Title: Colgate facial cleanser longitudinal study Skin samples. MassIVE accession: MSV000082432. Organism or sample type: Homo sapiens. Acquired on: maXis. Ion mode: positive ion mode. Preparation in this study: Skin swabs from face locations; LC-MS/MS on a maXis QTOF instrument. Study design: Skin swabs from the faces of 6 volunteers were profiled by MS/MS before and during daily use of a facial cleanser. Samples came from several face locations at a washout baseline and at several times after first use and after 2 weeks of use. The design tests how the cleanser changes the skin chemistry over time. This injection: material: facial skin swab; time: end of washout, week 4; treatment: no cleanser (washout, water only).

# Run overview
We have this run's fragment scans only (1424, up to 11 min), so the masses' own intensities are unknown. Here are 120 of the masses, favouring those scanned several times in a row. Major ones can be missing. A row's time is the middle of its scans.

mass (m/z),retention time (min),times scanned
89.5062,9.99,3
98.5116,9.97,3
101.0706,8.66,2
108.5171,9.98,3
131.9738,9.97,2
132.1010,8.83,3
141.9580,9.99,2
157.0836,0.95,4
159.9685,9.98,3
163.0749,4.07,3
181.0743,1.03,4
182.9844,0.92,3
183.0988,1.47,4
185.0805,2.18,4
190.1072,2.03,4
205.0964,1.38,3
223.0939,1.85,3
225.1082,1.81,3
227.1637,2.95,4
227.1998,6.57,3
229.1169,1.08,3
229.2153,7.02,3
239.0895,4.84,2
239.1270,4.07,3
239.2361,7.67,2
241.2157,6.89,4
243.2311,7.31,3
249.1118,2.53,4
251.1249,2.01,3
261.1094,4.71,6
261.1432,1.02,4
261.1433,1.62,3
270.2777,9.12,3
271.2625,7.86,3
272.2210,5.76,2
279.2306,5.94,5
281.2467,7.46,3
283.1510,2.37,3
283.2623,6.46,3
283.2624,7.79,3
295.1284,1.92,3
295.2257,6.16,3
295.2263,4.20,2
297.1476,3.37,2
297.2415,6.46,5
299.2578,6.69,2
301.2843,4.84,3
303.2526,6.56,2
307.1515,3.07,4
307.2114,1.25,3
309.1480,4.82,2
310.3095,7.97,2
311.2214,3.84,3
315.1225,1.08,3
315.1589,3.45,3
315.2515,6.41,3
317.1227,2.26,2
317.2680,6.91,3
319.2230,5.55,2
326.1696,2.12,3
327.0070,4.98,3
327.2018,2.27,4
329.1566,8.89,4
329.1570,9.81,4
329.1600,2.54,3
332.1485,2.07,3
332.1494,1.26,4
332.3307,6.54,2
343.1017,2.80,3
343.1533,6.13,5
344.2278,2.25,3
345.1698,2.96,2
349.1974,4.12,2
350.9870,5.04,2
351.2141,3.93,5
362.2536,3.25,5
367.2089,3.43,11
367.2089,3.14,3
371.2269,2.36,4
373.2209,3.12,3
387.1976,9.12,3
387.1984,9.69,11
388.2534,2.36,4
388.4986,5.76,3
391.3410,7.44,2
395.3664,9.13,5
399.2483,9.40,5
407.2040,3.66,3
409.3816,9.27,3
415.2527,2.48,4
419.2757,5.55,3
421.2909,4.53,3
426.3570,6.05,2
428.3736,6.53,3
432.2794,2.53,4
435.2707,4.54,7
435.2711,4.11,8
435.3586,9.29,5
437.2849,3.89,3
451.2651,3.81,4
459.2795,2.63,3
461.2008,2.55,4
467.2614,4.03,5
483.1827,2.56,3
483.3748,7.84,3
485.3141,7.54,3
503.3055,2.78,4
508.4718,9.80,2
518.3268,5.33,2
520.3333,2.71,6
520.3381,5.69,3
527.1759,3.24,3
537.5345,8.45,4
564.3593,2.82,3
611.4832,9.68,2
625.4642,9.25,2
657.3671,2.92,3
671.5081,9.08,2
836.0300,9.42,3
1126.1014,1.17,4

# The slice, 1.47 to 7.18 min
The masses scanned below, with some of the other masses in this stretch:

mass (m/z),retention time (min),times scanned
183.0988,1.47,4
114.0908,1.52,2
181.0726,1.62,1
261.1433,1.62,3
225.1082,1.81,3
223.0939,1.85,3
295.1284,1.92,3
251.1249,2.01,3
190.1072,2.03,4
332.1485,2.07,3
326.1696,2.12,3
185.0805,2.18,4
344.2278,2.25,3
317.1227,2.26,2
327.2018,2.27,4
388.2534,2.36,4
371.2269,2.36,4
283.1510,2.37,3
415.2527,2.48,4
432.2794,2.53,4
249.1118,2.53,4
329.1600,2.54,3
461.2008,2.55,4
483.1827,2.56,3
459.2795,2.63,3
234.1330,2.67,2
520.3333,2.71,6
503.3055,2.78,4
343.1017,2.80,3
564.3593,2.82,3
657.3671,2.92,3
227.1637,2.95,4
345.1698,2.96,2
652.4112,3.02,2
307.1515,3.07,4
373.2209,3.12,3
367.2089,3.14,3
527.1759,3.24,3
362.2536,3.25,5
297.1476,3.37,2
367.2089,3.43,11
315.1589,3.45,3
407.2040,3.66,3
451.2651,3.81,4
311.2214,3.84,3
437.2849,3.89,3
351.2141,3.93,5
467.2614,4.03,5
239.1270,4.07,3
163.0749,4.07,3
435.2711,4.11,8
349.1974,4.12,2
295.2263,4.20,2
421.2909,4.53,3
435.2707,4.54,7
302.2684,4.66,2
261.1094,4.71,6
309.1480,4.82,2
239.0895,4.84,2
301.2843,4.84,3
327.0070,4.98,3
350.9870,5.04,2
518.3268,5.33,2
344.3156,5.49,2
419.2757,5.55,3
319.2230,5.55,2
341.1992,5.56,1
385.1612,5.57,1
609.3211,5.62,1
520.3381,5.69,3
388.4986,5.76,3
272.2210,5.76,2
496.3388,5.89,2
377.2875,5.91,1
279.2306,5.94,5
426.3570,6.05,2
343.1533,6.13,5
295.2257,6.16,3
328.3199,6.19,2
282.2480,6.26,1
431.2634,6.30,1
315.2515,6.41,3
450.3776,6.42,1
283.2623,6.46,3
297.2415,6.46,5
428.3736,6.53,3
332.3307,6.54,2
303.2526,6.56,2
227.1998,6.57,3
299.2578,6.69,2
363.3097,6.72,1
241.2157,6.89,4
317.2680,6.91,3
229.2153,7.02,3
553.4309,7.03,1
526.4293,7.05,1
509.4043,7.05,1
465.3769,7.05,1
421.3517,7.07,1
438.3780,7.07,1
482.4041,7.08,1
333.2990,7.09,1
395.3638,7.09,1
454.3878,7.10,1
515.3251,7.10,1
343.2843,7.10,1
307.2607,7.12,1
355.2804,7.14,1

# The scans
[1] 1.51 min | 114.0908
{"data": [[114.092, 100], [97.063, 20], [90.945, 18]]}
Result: Ion formula probably C6H12NO+. This scan alone may not settle the call.

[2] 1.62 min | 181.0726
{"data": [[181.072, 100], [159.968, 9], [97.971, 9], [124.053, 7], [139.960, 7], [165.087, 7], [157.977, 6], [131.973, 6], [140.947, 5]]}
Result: Ion formula probably C7H9N4O2+.

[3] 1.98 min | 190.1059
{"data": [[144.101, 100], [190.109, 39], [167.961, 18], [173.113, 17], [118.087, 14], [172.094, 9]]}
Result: The ion is C8H16NO4+. Confidence 1.00. Class: Carboxylic acids and derivatives.
Annotated peaks: 118.087 C5H12NO2+ loss of C3H4O2 | 144.101 C7H14NO2+ loss of CH2O2 | 190.109 precursor

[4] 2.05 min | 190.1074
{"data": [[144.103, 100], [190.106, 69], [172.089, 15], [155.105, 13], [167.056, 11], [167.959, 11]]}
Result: The ion is C8H16NO4+. Confidence 0.98. Class: Carboxylic acids and derivatives.
Annotated peaks: 144.103 C7H14NO2+ loss of CH2O2 | 190.106 precursor

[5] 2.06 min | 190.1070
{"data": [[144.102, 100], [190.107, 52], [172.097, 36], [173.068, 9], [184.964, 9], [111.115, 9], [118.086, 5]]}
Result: The ion is C8H16NO4+. Confidence 1.00. Class: Carboxylic acids and derivatives.
Annotated peaks: 118.086 C5H12NO2+ loss of C3H4O2 | 144.102 C7H14NO2+ loss of CH2O2 | 172.097 C8H14NO3+ loss of H2O | 190.107 precursor

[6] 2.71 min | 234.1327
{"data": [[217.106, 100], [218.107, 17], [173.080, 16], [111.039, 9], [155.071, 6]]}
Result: Tentatively Lactone G (AA-DEG), O=C1CCCCC(=O)OCCOCCO1 (C10H16O5, [M+NH4]+). This scan alone may not settle the call. Confidence 0.51.
Annotated peaks: 155.071 C8H11O3+ | 173.080 C8H13O4+ loss of C2H7NO | 217.106 C10H17O5+ loss of NH3
Structure candidates for C10H16O5 [M+NH4]+, most likely first: Lactone G (AA-DEG), O=C1CCCCC(=O)OCCOCCO1 51% | 6-O-ethenyl 1-O-(2-hydroxyethyl) hexanedioate, C=COC(=O)CCCCC(=O)OCCO 4% | 6-(2-ethenoxyethoxy)-6-oxohexanoic acid, C=COCCOC(=O)CCCCC(=O)O 3% | not listed 42%

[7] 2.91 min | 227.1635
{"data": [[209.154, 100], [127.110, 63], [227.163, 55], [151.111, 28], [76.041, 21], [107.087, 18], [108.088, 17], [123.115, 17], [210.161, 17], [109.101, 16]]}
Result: The ion is C13H23O3+. Confidence 0.97.
Annotated peaks: 107.087 C8H11+ loss of C5H12O3 | 109.101 C8H13+ loss of C5H10O3 | 127.110 C8H15O+ loss of C5H8O2 | 151.111 C10H15O+ loss of C3H8O2 | 209.154 C13H21O2+ loss of H2O | 227.163 precursor

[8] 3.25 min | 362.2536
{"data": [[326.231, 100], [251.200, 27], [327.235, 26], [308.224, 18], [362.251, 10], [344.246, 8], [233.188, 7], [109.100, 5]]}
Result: Ion C18H36NO6+, likely [M+H]+ of C18H35NO6; structure open. Confidence 0.98. Class: Carboxylic acids and derivatives.
Annotated peaks: 109.100 C8H13+ | 233.188 C16H25O+ | 251.200 C16H27O2+ | 308.224 C18H30NO3+ loss of 3 H2O | 326.231 C18H32NO4+ loss of 2 H2O | 362.251 precursor
Structure candidates for C18H35NO6 [M+H]+, most likely first: O=C(O)CNC(=O)CCCCCCCC(O)C(O)CCCCCCO (in silico) 17% | not listed 83%

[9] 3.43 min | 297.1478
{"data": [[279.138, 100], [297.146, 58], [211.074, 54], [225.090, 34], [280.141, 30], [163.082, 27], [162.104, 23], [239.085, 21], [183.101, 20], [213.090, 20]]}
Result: The ion is C19H21O3+. Confidence 0.97.
Annotated peaks: 183.101 C10H15O3+ loss of C9H6 | 211.074 C14H11O2+ loss of C5H10O | 213.090 C14H13O2+ loss of C5H8O | 225.090 C15H13O2+ loss of C4H8O | 279.138 C19H19O2+ loss of H2O | 297.146 precursor

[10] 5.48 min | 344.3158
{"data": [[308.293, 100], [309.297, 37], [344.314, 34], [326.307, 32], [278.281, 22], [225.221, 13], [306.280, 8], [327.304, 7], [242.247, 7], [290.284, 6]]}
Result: Ion C20H42NO3+, likely [M+H]+ of C20H41NO3; structure open. Confidence 0.96.
Annotated peaks: 225.221 C15H29O+ loss of C5H13NO2 | 242.247 C15H32NO+ loss of C5H10O2 | 290.284 C20H36N+ loss of 3 H2O | 308.293 C20H38NO+ loss of 2 H2O | 326.307 C20H40NO2+ loss of H2O | 344.314 precursor

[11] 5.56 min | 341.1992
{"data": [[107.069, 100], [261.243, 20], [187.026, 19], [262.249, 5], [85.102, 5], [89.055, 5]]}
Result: Tentatively 2-(2-undecoxyethoxy)ethyl hydrogen sulfate, CCCCCCCCCCCOCCOCCOS(=O)(=O)O or a related isomer (C15H32O6S, [M+H]+). Confidence 0.57. Class: Organic sulfuric acids and derivatives.
Annotated peaks: 85.102 C6H13+ | 107.069 C4H11O3+ | 187.026 C4H11O6S+ loss of C11H22 | 261.243 C15H33O3+ loss of SO3

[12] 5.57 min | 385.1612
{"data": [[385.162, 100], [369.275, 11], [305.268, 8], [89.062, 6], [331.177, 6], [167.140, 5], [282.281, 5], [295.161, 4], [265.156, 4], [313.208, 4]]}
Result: Comes out with scan 11, and together they fit one molecule, C15H32O6S, as [M+H]+ there and [M+2Na-H]+ here. From this scan alone: Ion formula probably C20H26NaO6+.

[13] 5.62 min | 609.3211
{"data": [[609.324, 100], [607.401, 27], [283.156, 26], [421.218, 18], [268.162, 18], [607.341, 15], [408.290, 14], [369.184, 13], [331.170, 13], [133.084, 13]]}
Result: Ion formula probably C30H50NaO11+. Another ion of the same compound would help confirm this.

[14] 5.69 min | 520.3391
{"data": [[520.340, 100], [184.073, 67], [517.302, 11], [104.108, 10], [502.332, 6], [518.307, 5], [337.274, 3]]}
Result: [M+H]+ of LPC 18:2, C26H50NO7P (rule-based lipid annotation). The chain is known only by its carbons and double bonds.
Annotated peaks: 104.108 C5H14NO+ | 184.073 C5H15NO4P+ | 337.274 C21H37O3+ loss of C5H14NO4P | 502.332 C26H49NO6P+ loss of H2O | 520.340 precursor

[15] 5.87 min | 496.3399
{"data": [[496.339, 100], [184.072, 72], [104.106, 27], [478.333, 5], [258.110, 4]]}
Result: [M+H]+ of LPC 16:0, C24H50NO7P (rule-based lipid annotation).
Annotated peaks: 104.106 C5H14NO+ | 184.072 C5H15NO4P+ | 258.110 C8H21NO6P+ | 496.339 precursor

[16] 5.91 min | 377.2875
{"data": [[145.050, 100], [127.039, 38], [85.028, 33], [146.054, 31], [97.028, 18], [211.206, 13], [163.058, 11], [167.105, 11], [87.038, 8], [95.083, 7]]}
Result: Ion formula probably C20H41O6+. This scan alone may not settle the call. Confidence 0.70.
Annotated peaks: 85.028 C4H5O2+ | 97.028 C5H5O2+ | 127.039 C6H7O3+ | 145.050 C6H9O4+ | 167.105 C10H15O2+ | 211.206 C14H27O+ loss of C6H14O5
Structure candidates for C20H40O6 [M+H]+, most likely first: 2-(hydroxymethyl)-6-tetradecoxyoxane-3,4,5-triol, CCCCCCCCCCCCCCOC1OC(CO)C(O)C(O)C1O 24% | 6-(hydroxymethyl)-3-tetradecoxyoxane-2,4,5-triol, CCCCCCCCCCCCCCOC1C(O)OC(CO)C(O)C1O 3% | 6-(hydroxymethyl)-4-tetradecoxyoxane-2,3,5-triol, CCCCCCCCCCCCCCOC1C(O)C(O)OC(CO)C1O 3% | not listed 70%

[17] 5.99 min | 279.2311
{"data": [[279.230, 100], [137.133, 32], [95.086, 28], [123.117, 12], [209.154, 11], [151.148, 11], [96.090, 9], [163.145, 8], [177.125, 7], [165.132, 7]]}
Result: The ion is C18H31O2+. Confidence 1.00. Class: Fatty Acyls.
Annotated peaks: 95.086 C7H11+ loss of C11H20O2 | 123.117 C9H15+ loss of C9H16O2 | 137.133 C10H17+ loss of C8H14O2 | 151.148 C11H19+ loss of C7H12O2 | 209.154 C13H21O2+ loss of C5H10 | 279.230 precursor

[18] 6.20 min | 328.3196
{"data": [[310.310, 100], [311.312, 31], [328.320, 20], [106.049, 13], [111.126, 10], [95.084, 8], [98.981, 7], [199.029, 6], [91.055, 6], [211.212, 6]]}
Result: The ion is C20H42NO2+. Confidence 0.94.
Annotated peaks: 91.055 C7H7+ | 310.310 C20H40NO+ loss of H2O | 328.320 precursor

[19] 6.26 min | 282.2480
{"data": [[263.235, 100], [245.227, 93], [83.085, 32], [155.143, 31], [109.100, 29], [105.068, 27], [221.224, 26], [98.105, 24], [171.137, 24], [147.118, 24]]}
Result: Formula: undetermined. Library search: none.

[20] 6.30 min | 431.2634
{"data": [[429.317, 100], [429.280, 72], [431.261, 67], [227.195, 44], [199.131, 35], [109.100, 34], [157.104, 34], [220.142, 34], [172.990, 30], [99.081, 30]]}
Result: By mass alone: 99.081 C6H11O+. Formula: undetermined. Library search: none.

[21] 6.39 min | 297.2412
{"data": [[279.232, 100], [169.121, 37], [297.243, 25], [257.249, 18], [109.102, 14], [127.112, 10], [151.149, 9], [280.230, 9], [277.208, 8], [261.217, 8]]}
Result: The ion is C18H33O3+. Confidence 0.99.
Annotated peaks: 109.102 C8H13+ loss of C10H20O3 | 127.112 C8H15O+ loss of C10H18O2 | 151.149 C11H19+ loss of C7H14O3 | 169.121 C10H17O2+ loss of C8H16O | 279.232 C18H31O2+ loss of H2O | 297.243 precursor

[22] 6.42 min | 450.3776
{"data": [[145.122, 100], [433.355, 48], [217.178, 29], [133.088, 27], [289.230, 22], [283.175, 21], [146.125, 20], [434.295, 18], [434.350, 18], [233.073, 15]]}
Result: Ion formula probably C24H52NO6+. Another ion of the same compound would help confirm this.

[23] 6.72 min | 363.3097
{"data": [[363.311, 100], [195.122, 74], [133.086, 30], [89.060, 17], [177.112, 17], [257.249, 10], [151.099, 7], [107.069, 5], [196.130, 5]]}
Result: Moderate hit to 3,6,9,12-Tetraoxatetracosan-1-ol, CCCCCCCCCCCCOCCOCCOCCOCCO; C20H42O5 as [M+H]+. The formula is firmer than the structure. Chain, branch and double-bond positions are not determined.
Annotated peaks: 195.122 C8H19O5+ loss of C12H24 | 257.249 C16H33O2+ loss of C4H10O3 | 363.311 precursor

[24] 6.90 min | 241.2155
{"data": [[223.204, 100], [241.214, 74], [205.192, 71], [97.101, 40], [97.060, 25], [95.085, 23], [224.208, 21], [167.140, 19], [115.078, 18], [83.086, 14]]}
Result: Ion C15H29O2+, likely [M+H]+ of C15H28O2; structure open. Confidence 0.92. Class: Lactones.
Annotated peaks: 83.086 C6H11+ loss of C9H18O2 | 95.085 C7H11+ loss of C8H18O2 | 97.101 C7H13+ loss of C8H16O2 | 223.204 C15H27O+ loss of H2O | 241.214 precursor
Structure candidates for C15H28O2 [M+H]+, most likely first: 5-undecyloxolan-2-one, CCCCCCCCCCCC1CCC(=O)O1 20% | 6-decyloxan-2-one, CCCCCCCCCCC1CCCC(=O)O1 14% | not listed 66%

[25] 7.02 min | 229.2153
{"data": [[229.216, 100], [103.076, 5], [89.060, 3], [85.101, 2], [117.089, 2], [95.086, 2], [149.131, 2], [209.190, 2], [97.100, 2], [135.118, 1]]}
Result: The ion is C14H29O2+. Confidence 1.00. Class: Fatty Acyls.
Annotated peaks: 85.101 C6H13+ loss of C8H16O2 | 95.086 C7H11+ | 97.100 C7H13+ loss of C7H16O2 | 103.076 C5H11O2+ loss of C9H18 | 149.131 C11H17+ | 229.216 precursor

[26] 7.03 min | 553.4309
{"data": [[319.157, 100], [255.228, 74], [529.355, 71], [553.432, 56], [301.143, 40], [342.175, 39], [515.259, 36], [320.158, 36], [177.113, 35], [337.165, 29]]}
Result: The ion is C29H61O9+. This scan alone may not settle the call. Some main peaks are unassigned, so the spectrum may be mixed.

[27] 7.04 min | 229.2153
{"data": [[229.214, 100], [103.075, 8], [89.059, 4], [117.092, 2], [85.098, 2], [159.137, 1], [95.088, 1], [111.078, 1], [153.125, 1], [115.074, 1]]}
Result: Likely the lipid FA 14:0 (C14H28O2, [M+H]+). Confidence 0.74.
Annotated peaks: 103.075 C5H11O2+ loss of C9H18 | 115.074 C6H11O2+ loss of C8H18 | 117.092 C6H13O2+ loss of C8H16 | 159.137 C9H19O2+ loss of C5H10 | 229.214 precursor

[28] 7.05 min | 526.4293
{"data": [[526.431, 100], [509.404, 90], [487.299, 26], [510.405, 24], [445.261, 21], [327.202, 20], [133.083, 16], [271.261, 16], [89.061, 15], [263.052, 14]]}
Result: Ion formula probably C27H60NO8+. This scan alone may not settle the call.

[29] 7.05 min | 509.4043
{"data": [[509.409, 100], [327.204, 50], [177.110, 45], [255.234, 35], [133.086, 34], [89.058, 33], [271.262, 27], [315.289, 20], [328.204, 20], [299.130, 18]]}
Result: Ion formula probably C27H57O8+.

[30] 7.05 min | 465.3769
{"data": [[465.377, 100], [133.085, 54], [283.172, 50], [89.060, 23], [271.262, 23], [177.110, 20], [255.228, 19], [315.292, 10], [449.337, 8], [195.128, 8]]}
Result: Ion formula probably C25H53O7+. This scan alone may not settle the call. Confidence 0.79.
Annotated peaks: 271.262 C17H35O2+ loss of C8H18O5 | 283.172 C12H27O7+ loss of C13H26 | 465.377 precursor
Structure candidates for C25H52O7 [M+H]+, most likely first: CCCCCCCCCCCCCOCCOCCOCCOCCOCCOCCO 27% | CC(C)CCCCCCCCCCOCCOCCOCCOCCOCCOCCO 5% | CCCCCCCCC(CCCC)OCCOCCOCCOCCOCCOCCO 5% | CCCCCCCC(CCCCC)OCCOCCOCCOCCOCCOCCO 4% | CCCCCCCOCCOCCOCCOCCOCCOCCOCCCCCC 3% | not listed 56%

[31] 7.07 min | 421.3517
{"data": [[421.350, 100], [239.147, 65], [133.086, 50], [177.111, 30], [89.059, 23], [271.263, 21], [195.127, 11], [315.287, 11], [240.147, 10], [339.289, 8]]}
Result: Ion C23H49O6+, likely [M+H]+ of C23H48O6; structure open. Confidence 0.76. Class: Organooxygen compounds.
Annotated peaks: 239.147 C10H23O6+ loss of C13H26 | 271.263 C17H35O2+ loss of C6H14O4 | 315.287 C19H39O3+ loss of C4H10O3 | 339.289 C21H39O3+ | 421.350 precursor

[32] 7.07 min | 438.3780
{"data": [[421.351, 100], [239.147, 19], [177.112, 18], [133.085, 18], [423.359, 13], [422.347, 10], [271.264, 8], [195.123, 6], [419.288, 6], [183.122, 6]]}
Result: Comes out with scan 31, and together they fit one molecule, C23H48O6, as [M+H]+ there and [M+NH4]+ here. So this ion is probably C23H52NO6+.
Annotated peaks: 195.123 C8H19O5+ | 239.147 C10H23O6+ loss of C13H29N | 421.351 C23H49O6+ loss of NH3 | 422.347 C22H48NO6+ loss of CH4

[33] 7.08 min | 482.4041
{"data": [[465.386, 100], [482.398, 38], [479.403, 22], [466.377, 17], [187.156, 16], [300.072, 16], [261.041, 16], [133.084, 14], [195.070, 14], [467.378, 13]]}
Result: The ion is C25H56NO7+. This scan alone may not settle the call. Some main peaks are unassigned, so the spectrum may be mixed.

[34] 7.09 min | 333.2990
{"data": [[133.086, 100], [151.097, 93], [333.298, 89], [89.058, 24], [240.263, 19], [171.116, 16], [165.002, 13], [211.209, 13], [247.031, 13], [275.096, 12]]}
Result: Tentatively 2-[2-(2-tridecoxyethoxy)ethoxy]ethanol, CCCCCCCCCCCCCOCCOCCOCCO or a related isomer (C19H40O4, [M+H]+). Confidence 0.60. Class: Organooxygen compounds.
Annotated peaks: 151.097 C6H15O4+ loss of C13H26 | 333.298 precursor

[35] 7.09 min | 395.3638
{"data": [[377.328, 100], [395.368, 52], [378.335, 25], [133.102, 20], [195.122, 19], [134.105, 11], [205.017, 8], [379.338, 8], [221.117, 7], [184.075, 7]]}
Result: Ion formula probably C29H47+. This scan alone may not settle the call. Some main peaks are unassigned, so the spectrum may be mixed.

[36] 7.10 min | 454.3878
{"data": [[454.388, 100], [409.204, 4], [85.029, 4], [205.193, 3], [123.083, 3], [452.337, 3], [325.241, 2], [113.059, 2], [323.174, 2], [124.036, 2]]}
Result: Ion formula probably C27H52NO4+. This scan alone may not settle the call.

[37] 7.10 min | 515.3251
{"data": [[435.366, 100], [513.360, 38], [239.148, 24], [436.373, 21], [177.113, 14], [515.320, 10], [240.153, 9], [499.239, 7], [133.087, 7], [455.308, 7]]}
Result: Tentatively CCCCCCCCCCCCCCOCCOCCOCCOCCOCCOS(=O)(=O)O or a related isomer (C24H50O9S, [M+H]+). Confidence 0.54. Class: Organic sulfuric acids and derivatives. This scan alone may not settle the call.
Annotated peaks: 177.113 C8H17O4+ | 435.366 C24H51O6+ loss of SO3 | 515.320 precursor

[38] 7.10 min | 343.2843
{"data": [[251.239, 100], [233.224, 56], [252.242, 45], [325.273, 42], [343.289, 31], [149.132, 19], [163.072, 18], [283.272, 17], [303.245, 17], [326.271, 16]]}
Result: Ion C20H39O4+, likely [M+H]+ of C20H38O4; structure open. Some main peaks are unassigned, so the spectrum may be mixed.

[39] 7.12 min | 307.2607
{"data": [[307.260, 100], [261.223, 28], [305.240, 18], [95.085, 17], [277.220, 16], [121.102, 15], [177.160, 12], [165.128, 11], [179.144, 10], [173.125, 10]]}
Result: The ion is C20H35O2+. This scan alone may not settle the call.

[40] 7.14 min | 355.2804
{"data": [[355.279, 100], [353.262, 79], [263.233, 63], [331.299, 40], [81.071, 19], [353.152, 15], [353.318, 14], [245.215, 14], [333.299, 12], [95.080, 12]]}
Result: Appears at about the same time as scan 34, and together they fit one molecule, C19H40O4, as [M+H]+ there and [M+Na]+ here. From this scan alone: Formula: undetermined. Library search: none.

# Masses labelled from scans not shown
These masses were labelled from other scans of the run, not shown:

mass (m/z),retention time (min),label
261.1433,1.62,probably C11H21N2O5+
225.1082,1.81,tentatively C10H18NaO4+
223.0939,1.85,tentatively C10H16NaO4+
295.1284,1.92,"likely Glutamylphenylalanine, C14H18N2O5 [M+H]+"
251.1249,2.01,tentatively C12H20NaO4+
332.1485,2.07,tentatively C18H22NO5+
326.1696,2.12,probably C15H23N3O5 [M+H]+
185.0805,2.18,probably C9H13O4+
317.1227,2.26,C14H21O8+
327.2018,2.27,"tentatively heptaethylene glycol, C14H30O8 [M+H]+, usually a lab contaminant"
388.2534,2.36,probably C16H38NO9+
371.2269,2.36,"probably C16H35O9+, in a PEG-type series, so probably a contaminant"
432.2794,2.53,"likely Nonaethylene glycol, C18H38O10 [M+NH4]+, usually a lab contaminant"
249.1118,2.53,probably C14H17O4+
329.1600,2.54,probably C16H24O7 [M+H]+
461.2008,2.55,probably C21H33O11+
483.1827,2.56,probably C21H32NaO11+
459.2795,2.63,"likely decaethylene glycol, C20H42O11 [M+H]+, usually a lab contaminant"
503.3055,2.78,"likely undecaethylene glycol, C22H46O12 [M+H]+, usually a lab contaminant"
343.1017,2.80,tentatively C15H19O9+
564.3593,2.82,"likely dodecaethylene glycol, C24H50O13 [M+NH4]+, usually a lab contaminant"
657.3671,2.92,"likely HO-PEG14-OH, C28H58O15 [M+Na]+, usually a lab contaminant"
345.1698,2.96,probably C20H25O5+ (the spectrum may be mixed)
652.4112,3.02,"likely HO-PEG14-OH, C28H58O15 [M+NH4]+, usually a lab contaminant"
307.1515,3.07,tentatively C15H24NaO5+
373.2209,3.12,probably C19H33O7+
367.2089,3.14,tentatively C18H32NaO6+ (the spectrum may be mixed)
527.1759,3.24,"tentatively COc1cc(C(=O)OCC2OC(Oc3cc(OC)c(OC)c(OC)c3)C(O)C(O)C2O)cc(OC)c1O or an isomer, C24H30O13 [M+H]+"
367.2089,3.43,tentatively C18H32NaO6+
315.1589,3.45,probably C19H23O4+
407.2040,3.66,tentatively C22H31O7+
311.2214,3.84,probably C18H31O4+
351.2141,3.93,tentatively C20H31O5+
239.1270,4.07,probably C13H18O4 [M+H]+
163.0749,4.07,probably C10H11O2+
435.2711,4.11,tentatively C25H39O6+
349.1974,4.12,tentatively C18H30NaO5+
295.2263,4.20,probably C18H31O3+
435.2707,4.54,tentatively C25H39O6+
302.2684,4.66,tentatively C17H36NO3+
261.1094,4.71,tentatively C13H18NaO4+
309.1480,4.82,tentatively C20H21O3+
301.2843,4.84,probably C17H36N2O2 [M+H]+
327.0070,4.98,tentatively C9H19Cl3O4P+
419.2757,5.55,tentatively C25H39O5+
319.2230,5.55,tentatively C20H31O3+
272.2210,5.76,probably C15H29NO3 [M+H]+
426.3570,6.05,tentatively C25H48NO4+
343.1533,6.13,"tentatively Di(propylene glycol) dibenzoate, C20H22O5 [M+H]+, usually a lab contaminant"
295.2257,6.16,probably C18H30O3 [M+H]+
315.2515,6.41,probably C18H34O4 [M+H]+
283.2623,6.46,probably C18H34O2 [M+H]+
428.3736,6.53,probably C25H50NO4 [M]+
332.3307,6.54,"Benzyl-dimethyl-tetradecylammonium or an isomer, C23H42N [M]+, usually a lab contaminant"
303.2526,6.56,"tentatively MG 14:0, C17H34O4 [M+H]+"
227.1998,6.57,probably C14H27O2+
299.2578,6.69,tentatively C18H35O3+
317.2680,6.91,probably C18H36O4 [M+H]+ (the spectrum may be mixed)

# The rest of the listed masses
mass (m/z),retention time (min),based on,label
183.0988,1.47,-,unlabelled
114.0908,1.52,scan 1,tentatively C6H12NO+
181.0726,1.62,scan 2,tentatively C7H9N4O2+
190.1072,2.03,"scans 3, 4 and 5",C8H16NO4+
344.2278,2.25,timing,"probably [M+NH4]+ of the molecule that gives 327.2018 (tentatively heptaethylene glycol), usually a lab contaminant"
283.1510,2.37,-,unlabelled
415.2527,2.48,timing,"probably [M+H]+ of the molecule that gives 432.2794 (likely Nonaethylene glycol), usually a lab contaminant"
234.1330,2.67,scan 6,"tentatively Lactone G (AA-DEG), C10H16O5 [M+NH4]+, usually a lab contaminant"
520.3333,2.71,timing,"probably [M+NH4]+ of the molecule that gives 503.3055 (likely undecaethylene glycol), usually a lab contaminant"
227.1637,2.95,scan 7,C13H23O3+
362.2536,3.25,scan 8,probably C18H35NO6 [M+H]+
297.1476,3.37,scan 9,C19H21O3+
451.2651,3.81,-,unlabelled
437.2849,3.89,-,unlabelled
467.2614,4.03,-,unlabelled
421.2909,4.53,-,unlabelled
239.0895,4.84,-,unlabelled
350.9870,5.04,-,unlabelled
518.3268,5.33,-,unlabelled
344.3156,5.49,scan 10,probably C20H41NO3 [M+H]+
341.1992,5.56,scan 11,"tentatively 2-(2-undecoxyethoxy)ethyl hydrogen sulfate or an isomer, C15H32O6S [M+H]+, usually a lab contaminant"
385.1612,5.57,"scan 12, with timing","tentatively C20H26NaO6+, though it may just be [M+2Na-H]+ of the molecule that gives 341.1992 (tentatively 2-(2-undecoxyethoxy)ethyl hydrogen sulfate or an isomer), usually a lab contaminant"
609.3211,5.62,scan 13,tentatively C30H50NaO11+
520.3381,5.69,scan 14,"LPC 18:2, C26H50NO7P [M+H]+"
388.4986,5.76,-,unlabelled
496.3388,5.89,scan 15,"LPC 16:0, C24H50NO7P [M+H]+"
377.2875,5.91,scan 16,tentatively C20H41O6+
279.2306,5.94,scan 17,C18H31O2+
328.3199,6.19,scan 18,C20H42NO2+
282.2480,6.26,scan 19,unlabelled
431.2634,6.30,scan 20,unlabelled
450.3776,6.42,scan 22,tentatively C24H52NO6+
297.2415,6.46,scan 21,C18H33O3+
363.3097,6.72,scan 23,"tentatively 3,6,9,12-Tetraoxatetracosan-1-ol or an isomer, C20H42O5 [M+H]+, usually a lab contaminant"
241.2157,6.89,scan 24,probably C15H28O2 [M+H]+
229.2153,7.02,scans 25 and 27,"likely FA 14:0, C14H28O2 [M+H]+"
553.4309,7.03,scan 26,"probably C29H61O9+ (the spectrum may be mixed), in a PEG-type series, so probably a contaminant"
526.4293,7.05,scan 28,tentatively C27H60NO8+
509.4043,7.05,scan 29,"tentatively C27H57O8+, in a PEG-type series, so probably a contaminant"
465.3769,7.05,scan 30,"tentatively C25H53O7+, in a PEG-type series, so probably a contaminant"
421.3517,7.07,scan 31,"probably C23H48O6 [M+H]+, in a PEG-type series, so probably a contaminant"
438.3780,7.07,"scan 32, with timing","probably [M+NH4]+ of the molecule that gives 421.3517 (C23H48O6), in a PEG-type series, so probably a contaminant"
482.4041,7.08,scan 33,probably C25H56NO7+ (the spectrum may be mixed)
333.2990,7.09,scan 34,"tentatively 2-[2-(2-tridecoxyethoxy)ethoxy]ethanol or an isomer, C19H40O4 [M+H]+, usually a lab contaminant"
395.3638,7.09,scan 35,tentatively C29H47+ (the spectrum may be mixed)
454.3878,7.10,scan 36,tentatively C27H52NO4+
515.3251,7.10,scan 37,"tentatively CCCCCCCCCCCCCCOCCOCCOCCOCCOCCOS(=O)(=O)O or an isomer, C24H50O9S [M+H]+, usually a lab contaminant"
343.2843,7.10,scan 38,probably C20H38O4 [M+H]+ (the spectrum may be mixed)
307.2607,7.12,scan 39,probably C20H35O2+
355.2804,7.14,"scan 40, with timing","probably [M+Na]+ of the molecule that gives 333.2990 (tentatively 2-[2-(2-tridecoxyethoxy)ethoxy]ethanol or an isomer), usually a lab contaminant"

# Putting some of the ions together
- At 2.27 min, 2 masses probably come from one molecule, tentatively heptaethylene glycol (C14H30O8), usually a lab contaminant: 327.2018 [M+H]+ and 344.2278 [M+NH4]+.
- At 2.53 min, 2 masses probably come from one molecule, likely Nonaethylene glycol (C18H38O10), usually a lab contaminant: 432.2794 [M+NH4]+ and 415.2527 [M+H]+.
- At 2.78 min, 2 masses probably come from one molecule, likely undecaethylene glycol (C22H46O12), usually a lab contaminant: 503.3055 [M+H]+ and 520.3333 [M+NH4]+.
- At 7.07 min, 2 masses probably come from one molecule, C23H48O6, in a PEG-type series, so probably a contaminant: 421.3517 [M+H]+ and 438.3780 [M+NH4]+.
- At 7.09 min, 2 masses probably come from one molecule, tentatively 2-[2-(2-tridecoxyethoxy)ethoxy]ethanol or an isomer (C19H40O4), usually a lab contaminant: 333.2990 [M+H]+ and 355.2804 [M+Na]+.